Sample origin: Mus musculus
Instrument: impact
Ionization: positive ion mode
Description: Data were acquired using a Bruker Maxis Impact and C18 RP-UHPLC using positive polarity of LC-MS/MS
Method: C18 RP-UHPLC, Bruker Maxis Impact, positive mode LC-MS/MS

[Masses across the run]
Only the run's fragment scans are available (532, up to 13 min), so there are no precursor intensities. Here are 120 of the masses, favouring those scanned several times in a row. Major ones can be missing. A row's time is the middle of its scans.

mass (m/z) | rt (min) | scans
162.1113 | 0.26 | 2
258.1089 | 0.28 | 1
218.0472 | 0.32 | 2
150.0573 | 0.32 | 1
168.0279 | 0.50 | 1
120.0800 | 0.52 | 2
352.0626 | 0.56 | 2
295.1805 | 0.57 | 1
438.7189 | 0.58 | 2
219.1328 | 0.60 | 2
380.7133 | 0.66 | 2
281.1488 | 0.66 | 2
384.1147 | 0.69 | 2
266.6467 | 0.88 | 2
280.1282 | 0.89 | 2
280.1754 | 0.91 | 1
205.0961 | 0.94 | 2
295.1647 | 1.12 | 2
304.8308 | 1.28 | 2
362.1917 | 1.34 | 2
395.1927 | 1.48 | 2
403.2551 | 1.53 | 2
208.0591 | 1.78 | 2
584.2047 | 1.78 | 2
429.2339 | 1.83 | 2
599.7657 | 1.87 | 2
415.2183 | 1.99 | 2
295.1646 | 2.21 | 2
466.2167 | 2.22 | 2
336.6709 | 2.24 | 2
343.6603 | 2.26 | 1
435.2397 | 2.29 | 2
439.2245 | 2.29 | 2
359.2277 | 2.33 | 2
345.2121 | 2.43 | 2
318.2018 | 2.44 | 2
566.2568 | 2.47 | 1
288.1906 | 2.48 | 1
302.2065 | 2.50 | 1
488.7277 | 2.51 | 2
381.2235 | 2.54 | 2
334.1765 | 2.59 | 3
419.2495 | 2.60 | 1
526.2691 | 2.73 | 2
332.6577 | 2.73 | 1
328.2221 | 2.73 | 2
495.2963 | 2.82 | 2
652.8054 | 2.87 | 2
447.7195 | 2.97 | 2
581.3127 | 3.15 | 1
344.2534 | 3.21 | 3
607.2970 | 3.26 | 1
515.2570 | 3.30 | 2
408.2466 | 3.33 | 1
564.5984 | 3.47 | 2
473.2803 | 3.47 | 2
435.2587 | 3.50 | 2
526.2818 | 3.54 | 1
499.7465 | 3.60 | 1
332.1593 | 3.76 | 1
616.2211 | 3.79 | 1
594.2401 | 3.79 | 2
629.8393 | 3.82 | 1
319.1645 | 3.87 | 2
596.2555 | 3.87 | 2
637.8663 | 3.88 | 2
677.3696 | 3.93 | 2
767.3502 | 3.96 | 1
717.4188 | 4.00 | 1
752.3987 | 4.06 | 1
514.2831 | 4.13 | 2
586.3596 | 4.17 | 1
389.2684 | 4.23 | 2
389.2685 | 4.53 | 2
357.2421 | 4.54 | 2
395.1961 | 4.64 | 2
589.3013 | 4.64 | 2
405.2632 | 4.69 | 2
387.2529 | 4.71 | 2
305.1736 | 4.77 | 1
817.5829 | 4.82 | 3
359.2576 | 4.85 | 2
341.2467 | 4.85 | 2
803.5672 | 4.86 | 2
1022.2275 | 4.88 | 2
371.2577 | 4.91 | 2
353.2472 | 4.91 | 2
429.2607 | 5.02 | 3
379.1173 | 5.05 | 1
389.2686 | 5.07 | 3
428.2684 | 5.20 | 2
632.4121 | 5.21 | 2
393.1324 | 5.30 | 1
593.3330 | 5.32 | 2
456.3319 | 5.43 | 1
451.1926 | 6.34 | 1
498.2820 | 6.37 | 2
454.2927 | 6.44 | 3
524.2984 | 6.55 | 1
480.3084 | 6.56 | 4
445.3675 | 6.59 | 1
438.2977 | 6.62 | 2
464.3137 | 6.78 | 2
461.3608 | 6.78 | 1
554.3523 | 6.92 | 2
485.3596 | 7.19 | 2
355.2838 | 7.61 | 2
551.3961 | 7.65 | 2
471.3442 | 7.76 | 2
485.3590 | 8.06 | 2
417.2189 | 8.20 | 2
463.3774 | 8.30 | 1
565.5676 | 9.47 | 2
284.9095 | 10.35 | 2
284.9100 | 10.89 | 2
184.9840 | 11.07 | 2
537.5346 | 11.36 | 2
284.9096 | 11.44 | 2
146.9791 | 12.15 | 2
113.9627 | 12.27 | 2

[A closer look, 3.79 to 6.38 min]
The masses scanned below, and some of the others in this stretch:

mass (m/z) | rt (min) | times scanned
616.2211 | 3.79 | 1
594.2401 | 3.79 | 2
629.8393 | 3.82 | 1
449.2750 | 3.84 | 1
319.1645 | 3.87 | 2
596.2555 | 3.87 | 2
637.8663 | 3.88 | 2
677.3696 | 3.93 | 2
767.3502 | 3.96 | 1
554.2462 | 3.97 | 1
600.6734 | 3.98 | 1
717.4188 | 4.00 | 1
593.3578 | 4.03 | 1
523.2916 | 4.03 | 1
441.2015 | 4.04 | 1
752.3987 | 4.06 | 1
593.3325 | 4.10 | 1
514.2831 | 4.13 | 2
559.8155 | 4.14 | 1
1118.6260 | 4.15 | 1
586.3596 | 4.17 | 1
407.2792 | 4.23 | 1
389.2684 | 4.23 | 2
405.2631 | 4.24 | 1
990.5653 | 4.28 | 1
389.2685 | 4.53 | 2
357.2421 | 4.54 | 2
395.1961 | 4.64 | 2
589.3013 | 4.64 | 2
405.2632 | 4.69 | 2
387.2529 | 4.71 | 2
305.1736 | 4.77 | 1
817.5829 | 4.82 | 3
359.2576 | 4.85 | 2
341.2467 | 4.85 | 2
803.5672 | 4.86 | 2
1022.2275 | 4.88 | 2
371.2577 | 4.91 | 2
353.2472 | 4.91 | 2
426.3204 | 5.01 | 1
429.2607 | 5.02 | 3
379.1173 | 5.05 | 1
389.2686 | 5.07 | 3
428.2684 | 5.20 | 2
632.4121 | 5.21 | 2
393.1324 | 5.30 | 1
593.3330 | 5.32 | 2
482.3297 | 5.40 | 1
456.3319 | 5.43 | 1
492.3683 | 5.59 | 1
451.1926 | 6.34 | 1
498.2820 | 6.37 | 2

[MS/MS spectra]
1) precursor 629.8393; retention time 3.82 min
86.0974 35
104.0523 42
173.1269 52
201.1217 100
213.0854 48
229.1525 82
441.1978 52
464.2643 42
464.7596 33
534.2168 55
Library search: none. Formula: undetermined.

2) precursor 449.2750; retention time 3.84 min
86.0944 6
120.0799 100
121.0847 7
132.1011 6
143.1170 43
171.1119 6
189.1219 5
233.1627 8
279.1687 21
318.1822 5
Likely formula C23H36N4O5 ([M+H]+, ion C23H37N4O5+). Likely class: Polypeptides. This scan alone may not settle the call.
Fragment ions:
318.1822 C22H24NO+
279.1687 C15H23N2O3+ loss of C8H14N2O2
233.1627 C14H21N2O+
189.1219 C8H17N2O3+
171.1119 C8H15N2O2+
143.1170 C7H15N2O+
132.1011 C6H14NO2+

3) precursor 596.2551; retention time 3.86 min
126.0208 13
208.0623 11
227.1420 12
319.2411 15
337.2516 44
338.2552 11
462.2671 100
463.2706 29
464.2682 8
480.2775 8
[M+H]+ of C26H45NO10S2; a weak lead is 3-Sulfocholyltaurine, CC(CCC(=O)NCCS(=O)(=O)O)C1CCC2C3C(O)CC4CC(OS(=O)(=O)O)CCC4(C)C3CC(O)C12C or something close to it. Likely class: Steroids and steroid derivatives.
Fragment ions:
337.2516 C24H33O+
319.2411 C24H31+
227.1420 C16H19O+
208.0623 C7H14NO4S+
126.0208 C2H8NO3S+
Candidates for C26H45NO10S2 [M+H]+, with the chance of each:
3-Sulfocholyltaurine, CC(CCC(=O)NCCS(=O)(=O)O)C1CCC2C3C(O)CC4CC(OS(=O)(=O)O)CCC4(C)C3CC(O)C12C, p=0.40
CC(CCC(=O)NCCS(=O)(=O)O)C1CCC2C3C(OS(=O)(=O)O)CC4CC(O)CCC4(C)C3CC(O)C12C, p=0.13
CC(CCC(=O)NCCS(=O)(=O)O)C1CCC2C3C(OS(=O)(=O)O)C(O)C4CC(O)CCC4(C)C3CCC12C, p=0.06
not listed, p=0.41

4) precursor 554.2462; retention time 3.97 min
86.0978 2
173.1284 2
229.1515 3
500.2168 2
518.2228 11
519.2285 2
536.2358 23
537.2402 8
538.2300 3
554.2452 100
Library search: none. Tentative formulas, best first: C27H37N3NaO8+ 0.51. Top candidate: [M+Na]+ of C27H37N3O8. Under C27H37N3NaO8+: assigned ions: 536.2358 C27H35N3NaO7+, 229.1515 C9H22N2NaO3+. Losses from the precursor: 2 H2O to 518.2228.

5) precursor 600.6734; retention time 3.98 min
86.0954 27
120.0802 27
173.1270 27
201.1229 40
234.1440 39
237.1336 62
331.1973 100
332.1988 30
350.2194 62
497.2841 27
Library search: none. Formula: undetermined. Low-mass fragments fit 86.0954 C5H12N+.

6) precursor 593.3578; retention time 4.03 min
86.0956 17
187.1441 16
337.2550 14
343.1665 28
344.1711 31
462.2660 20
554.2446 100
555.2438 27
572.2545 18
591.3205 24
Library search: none. Formula: undetermined. Low-mass fragments fit 86.0956 C5H12N+.

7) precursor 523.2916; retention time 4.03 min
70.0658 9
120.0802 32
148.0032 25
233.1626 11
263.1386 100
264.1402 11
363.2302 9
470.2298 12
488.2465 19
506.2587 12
Best ion formula, uncertain: C29H39N4O5+.
Fragment ions:
363.2302 C25H31O2+ loss of C4H8N4O3
263.1386 C14H19N2O3+
233.1626 C14H21N2O+

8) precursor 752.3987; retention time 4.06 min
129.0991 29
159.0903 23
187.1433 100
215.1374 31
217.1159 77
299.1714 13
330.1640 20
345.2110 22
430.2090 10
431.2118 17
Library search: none. Formula: undetermined. Low-mass fragments fit 159.0903 C10H11N2+.

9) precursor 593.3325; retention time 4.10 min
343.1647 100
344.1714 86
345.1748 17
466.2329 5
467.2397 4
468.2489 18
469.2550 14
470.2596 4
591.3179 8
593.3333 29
Likely formula C33H44N4O6 ([M+H]+, ion C33H45N4O6+). Likely class: Tetrapyrroles and derivatives.
Fragment ions:
593.3333 C33H45N4O6+ precursor
469.2550 C28H37O6+ loss of C5H8N4
467.2397 C28H35O6+ loss of C5H10N4
344.1714 C19H24N2O4+•
343.1647 C19H23N2O4+
Candidates for C33H44N4O6 [M+H]+, with the chance of each:
CCC1=C(C)C(=O)NC1CC1=NC(=Cc2[nH]c(CC3NC(=O)C(CC)C3C)c(C)c2CCC(=O)O)C(CCC(=O)O)=C1C (in silico), p=0.12
CCC=C(C)C(Cc1[nH]c(C=C2N=C(CC3NC(=O)C(C)=C3CC)C(C)=C2CCC(=O)O)c(CCC(=O)O)c1C)NC=O, p=0.04
not listed, p=0.84

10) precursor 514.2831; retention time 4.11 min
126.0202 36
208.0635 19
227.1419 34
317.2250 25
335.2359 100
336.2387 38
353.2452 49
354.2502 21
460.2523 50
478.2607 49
[M+H]+ of C26H43NO7S; best candidate, uncertain: 7-oxo-taurodeoxycholate, CC(CCC(=O)NCCS(=O)(=O)O)C1CCC2C3C(=O)CC4CC(O)CCC4(C)C3CC(O)C12C. Likely class: Steroids and steroid derivatives.
Fragment ions:
478.2607 C26H40NO5S+ loss of 2 H2O
353.2452 C24H33O2+
335.2359 C24H31O+
317.2250 C24H29+
227.1419 C16H19O+
208.0635 C7H14NO4S+
126.0202 C2H8NO3S+
Candidates for C26H43NO7S [M+H]+, with the chance of each:
7-oxo-taurodeoxycholate, CC(CCC(=O)NCCS(=O)(=O)O)C1CCC2C3C(=O)CC4CC(O)CCC4(C)C3CC(O)C12C, p=0.69
not listed, p=0.31

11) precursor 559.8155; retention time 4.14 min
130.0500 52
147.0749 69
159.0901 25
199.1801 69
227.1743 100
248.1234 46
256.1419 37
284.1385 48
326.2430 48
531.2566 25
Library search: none. Formula: undetermined. Low-mass fragments fit 159.0901 C10H11N2+, 147.0749 C5H11N2O3+.

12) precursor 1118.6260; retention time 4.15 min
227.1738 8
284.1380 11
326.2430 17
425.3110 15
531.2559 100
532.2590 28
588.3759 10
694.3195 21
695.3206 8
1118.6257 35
Best ion formula, uncertain: C56H84N11O13+. Some main peaks are unassigned, so the spectrum may be mixed.

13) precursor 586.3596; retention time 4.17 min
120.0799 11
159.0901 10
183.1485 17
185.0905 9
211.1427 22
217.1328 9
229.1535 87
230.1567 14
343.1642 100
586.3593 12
Likely formula C31H47N5O6 ([M+H]+, ion C31H48N5O6+). Likely class: Polypeptides. This scan alone may not settle the call.
Fragment ions:
586.3593 C31H48N5O6+ precursor
343.1642 C19H23N2O4+
229.1535 C11H21N2O3+
217.1328 C13H17N2O+
211.1427 C11H19N2O2+
185.0905 C8H13N2O3+
183.1485 C10H19N2O+
159.0901 C10H11N2+

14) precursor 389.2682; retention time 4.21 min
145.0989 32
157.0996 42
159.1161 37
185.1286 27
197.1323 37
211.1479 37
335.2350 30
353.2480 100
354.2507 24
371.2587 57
The ion is C24H37O4+. This scan alone may not settle the call.

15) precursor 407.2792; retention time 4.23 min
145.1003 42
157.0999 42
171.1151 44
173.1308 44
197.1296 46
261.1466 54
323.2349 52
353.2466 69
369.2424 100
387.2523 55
The ion is C24H39O5+. Likely class: Steroids and steroid derivatives.
Fragment ions:
353.2466 C24H33O2+ loss of 3 H2O
323.2349 C23H31O+
261.1466 C16H21O3+ loss of C8H18O2
173.1308 C13H17+
171.1151 C13H15+
157.0999 C12H13+
145.1003 C11H13+
Candidates for C24H38O5 [M+H]+, with the chance of each:
7-Ketodeoxycholic acid, CC(CCC(=O)O)C1CCC2C3C(=O)CC4CC(O)CCC4(C)C3CC(O)C12C, p=0.07
CC(CCC(=O)O)C1CCC2C3C(=CC(O)C12C)C1(C)CCC(O)CC1CC3O, p=0.04
3beta,7alpha,12alpha-Trihydroxychol-5-en-24-oic Acid, CC(CCC(=O)O)C1CCC2C3C(O)C=C4CC(O)CCC4(C)C3CC(O)C12C, p=0.03
not listed, p=0.86

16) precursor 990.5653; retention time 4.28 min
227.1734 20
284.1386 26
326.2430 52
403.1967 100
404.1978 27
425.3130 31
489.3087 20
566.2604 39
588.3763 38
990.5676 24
Best ion formula, uncertain: C51H76N9O11+.
Fragment ions:
990.5676 C51H76N9O11+ precursor
227.1734 C12H23N2O2+

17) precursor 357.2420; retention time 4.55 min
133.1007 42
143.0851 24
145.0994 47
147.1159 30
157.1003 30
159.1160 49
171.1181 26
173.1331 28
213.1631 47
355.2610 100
The ion is C23H33O3+. Likely class: Steroids and steroid derivatives.
Fragment ions:
213.1631 C16H21+ loss of C7H12O3
159.1160 C12H15+ loss of C11H18O3
157.1003 C12H13+
147.1159 C11H15+
145.0994 C11H13+
143.0851 C11H11+
133.1007 C10H13+

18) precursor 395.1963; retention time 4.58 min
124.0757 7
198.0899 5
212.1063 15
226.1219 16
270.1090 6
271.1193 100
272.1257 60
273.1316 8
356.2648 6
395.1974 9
Likely formula C23H26N2O4 ([M+H]+, ion C23H27N2O4+). This scan alone may not settle the call.
Fragment ions:
395.1974 C23H27N2O4+ precursor
272.1257 C16H18NO3+ loss of C7H9NO
271.1193 C16H17NO3+•
226.1219 C15H16NO+ loss of C8H11NO3
212.1063 C14H14NO+ loss of C9H13NO3
198.0899 C13H12NO+ loss of C10H15NO3
124.0757 C7H10NO+

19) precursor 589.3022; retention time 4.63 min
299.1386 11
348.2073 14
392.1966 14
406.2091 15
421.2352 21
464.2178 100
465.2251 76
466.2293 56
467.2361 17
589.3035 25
Likely formula C33H40N4O6 ([M+H]+, ion C33H41N4O6+). Likely class: Tetrapyrroles and derivatives.
Fragment ions:
589.3035 C33H41N4O6+ precursor
467.2361 C26H33N3O5+•
466.2293 C26H32N3O5+ loss of C7H9NO
465.2251 C28H33O6+ loss of C5H8N4
464.2178 C31H30NO3+
406.2091 C24H28N3O3+ loss of C9H13NO3
348.2073 C24H28O2+•
299.1386 C17H19N2O3+
Candidates for C33H40N4O6 [M+H]+, with the chance of each:
CC=C1C(=CC2=NC(=Cc3[nH]c(CC4NC(=O)C(CC)=C4C)c(C)c3CCC(=O)O)C(CCC(=O)O)=C2C)NC(=O)C1C (in silico), p=0.13
not listed, p=0.87

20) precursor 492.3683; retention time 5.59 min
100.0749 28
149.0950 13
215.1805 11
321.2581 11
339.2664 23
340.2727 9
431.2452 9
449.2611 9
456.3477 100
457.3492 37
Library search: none. Formula: undetermined.

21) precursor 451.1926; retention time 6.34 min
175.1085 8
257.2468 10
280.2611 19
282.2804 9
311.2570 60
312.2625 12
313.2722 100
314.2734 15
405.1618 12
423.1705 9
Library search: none. Formula: undetermined.

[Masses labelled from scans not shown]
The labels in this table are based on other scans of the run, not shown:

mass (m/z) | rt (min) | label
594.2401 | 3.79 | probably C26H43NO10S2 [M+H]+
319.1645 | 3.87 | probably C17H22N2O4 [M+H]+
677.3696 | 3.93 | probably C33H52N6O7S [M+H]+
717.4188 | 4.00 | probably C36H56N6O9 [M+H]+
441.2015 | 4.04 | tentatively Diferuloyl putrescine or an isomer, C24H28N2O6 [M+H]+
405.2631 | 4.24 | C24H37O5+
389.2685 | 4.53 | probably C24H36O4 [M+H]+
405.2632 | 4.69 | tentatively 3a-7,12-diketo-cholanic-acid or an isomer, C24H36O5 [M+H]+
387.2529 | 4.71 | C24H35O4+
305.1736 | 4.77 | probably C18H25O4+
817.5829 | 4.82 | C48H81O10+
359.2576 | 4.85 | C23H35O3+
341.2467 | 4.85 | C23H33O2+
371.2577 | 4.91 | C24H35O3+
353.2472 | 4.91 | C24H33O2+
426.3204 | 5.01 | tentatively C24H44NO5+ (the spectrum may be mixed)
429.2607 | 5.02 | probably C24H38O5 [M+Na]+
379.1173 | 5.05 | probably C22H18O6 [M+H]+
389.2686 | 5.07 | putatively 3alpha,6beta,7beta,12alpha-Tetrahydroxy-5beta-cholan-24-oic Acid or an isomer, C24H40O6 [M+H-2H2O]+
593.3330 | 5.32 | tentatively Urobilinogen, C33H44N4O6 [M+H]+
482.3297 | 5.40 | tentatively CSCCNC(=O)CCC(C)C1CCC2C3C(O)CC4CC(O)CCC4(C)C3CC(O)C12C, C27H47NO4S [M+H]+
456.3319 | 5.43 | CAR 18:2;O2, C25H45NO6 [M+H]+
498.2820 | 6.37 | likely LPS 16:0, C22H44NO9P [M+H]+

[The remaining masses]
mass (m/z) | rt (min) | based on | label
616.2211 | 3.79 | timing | probably [M+Na]+ of the molecule that gives 594.2401 (C26H43NO10S2)
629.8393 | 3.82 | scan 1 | unlabelled
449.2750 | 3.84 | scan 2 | probably C23H36N4O5 [M+H]+
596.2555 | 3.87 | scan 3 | tentatively 3-Sulfocholyltaurine or an isomer, C26H45NO10S2 [M+H]+
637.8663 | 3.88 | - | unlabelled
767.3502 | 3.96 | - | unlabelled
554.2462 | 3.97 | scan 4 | unlabelled
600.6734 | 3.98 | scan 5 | unlabelled
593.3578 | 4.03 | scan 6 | unlabelled
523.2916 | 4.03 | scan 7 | tentatively C29H39N4O5+
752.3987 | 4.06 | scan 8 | unlabelled
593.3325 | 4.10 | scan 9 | probably C33H44N4O6 [M+H]+
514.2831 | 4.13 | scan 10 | tentatively 7-oxo-taurodeoxycholate, C26H43NO7S [M+H]+
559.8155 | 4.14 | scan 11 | unlabelled
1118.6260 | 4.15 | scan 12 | tentatively C56H84N11O13+ (the spectrum may be mixed)
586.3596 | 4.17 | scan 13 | probably C31H47N5O6 [M+H]+
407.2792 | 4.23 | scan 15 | C24H39O5+
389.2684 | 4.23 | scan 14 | probably C24H37O4+
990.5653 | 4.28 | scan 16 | tentatively C51H76N9O11+
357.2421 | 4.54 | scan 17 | C23H33O3+
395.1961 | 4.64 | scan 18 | probably C23H26N2O4 [M+H]+
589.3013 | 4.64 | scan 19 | probably C33H40N4O6 [M+H]+
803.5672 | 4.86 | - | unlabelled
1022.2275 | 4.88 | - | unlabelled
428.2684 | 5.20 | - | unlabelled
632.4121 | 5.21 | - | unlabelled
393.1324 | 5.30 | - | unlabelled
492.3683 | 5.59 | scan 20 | unlabelled
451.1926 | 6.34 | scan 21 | unlabelled

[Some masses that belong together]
- At 3.79 min, 2 masses probably come from one molecule, C26H43NO10S2: 594.2401 [M+H]+ and 616.2211 [M+Na]+.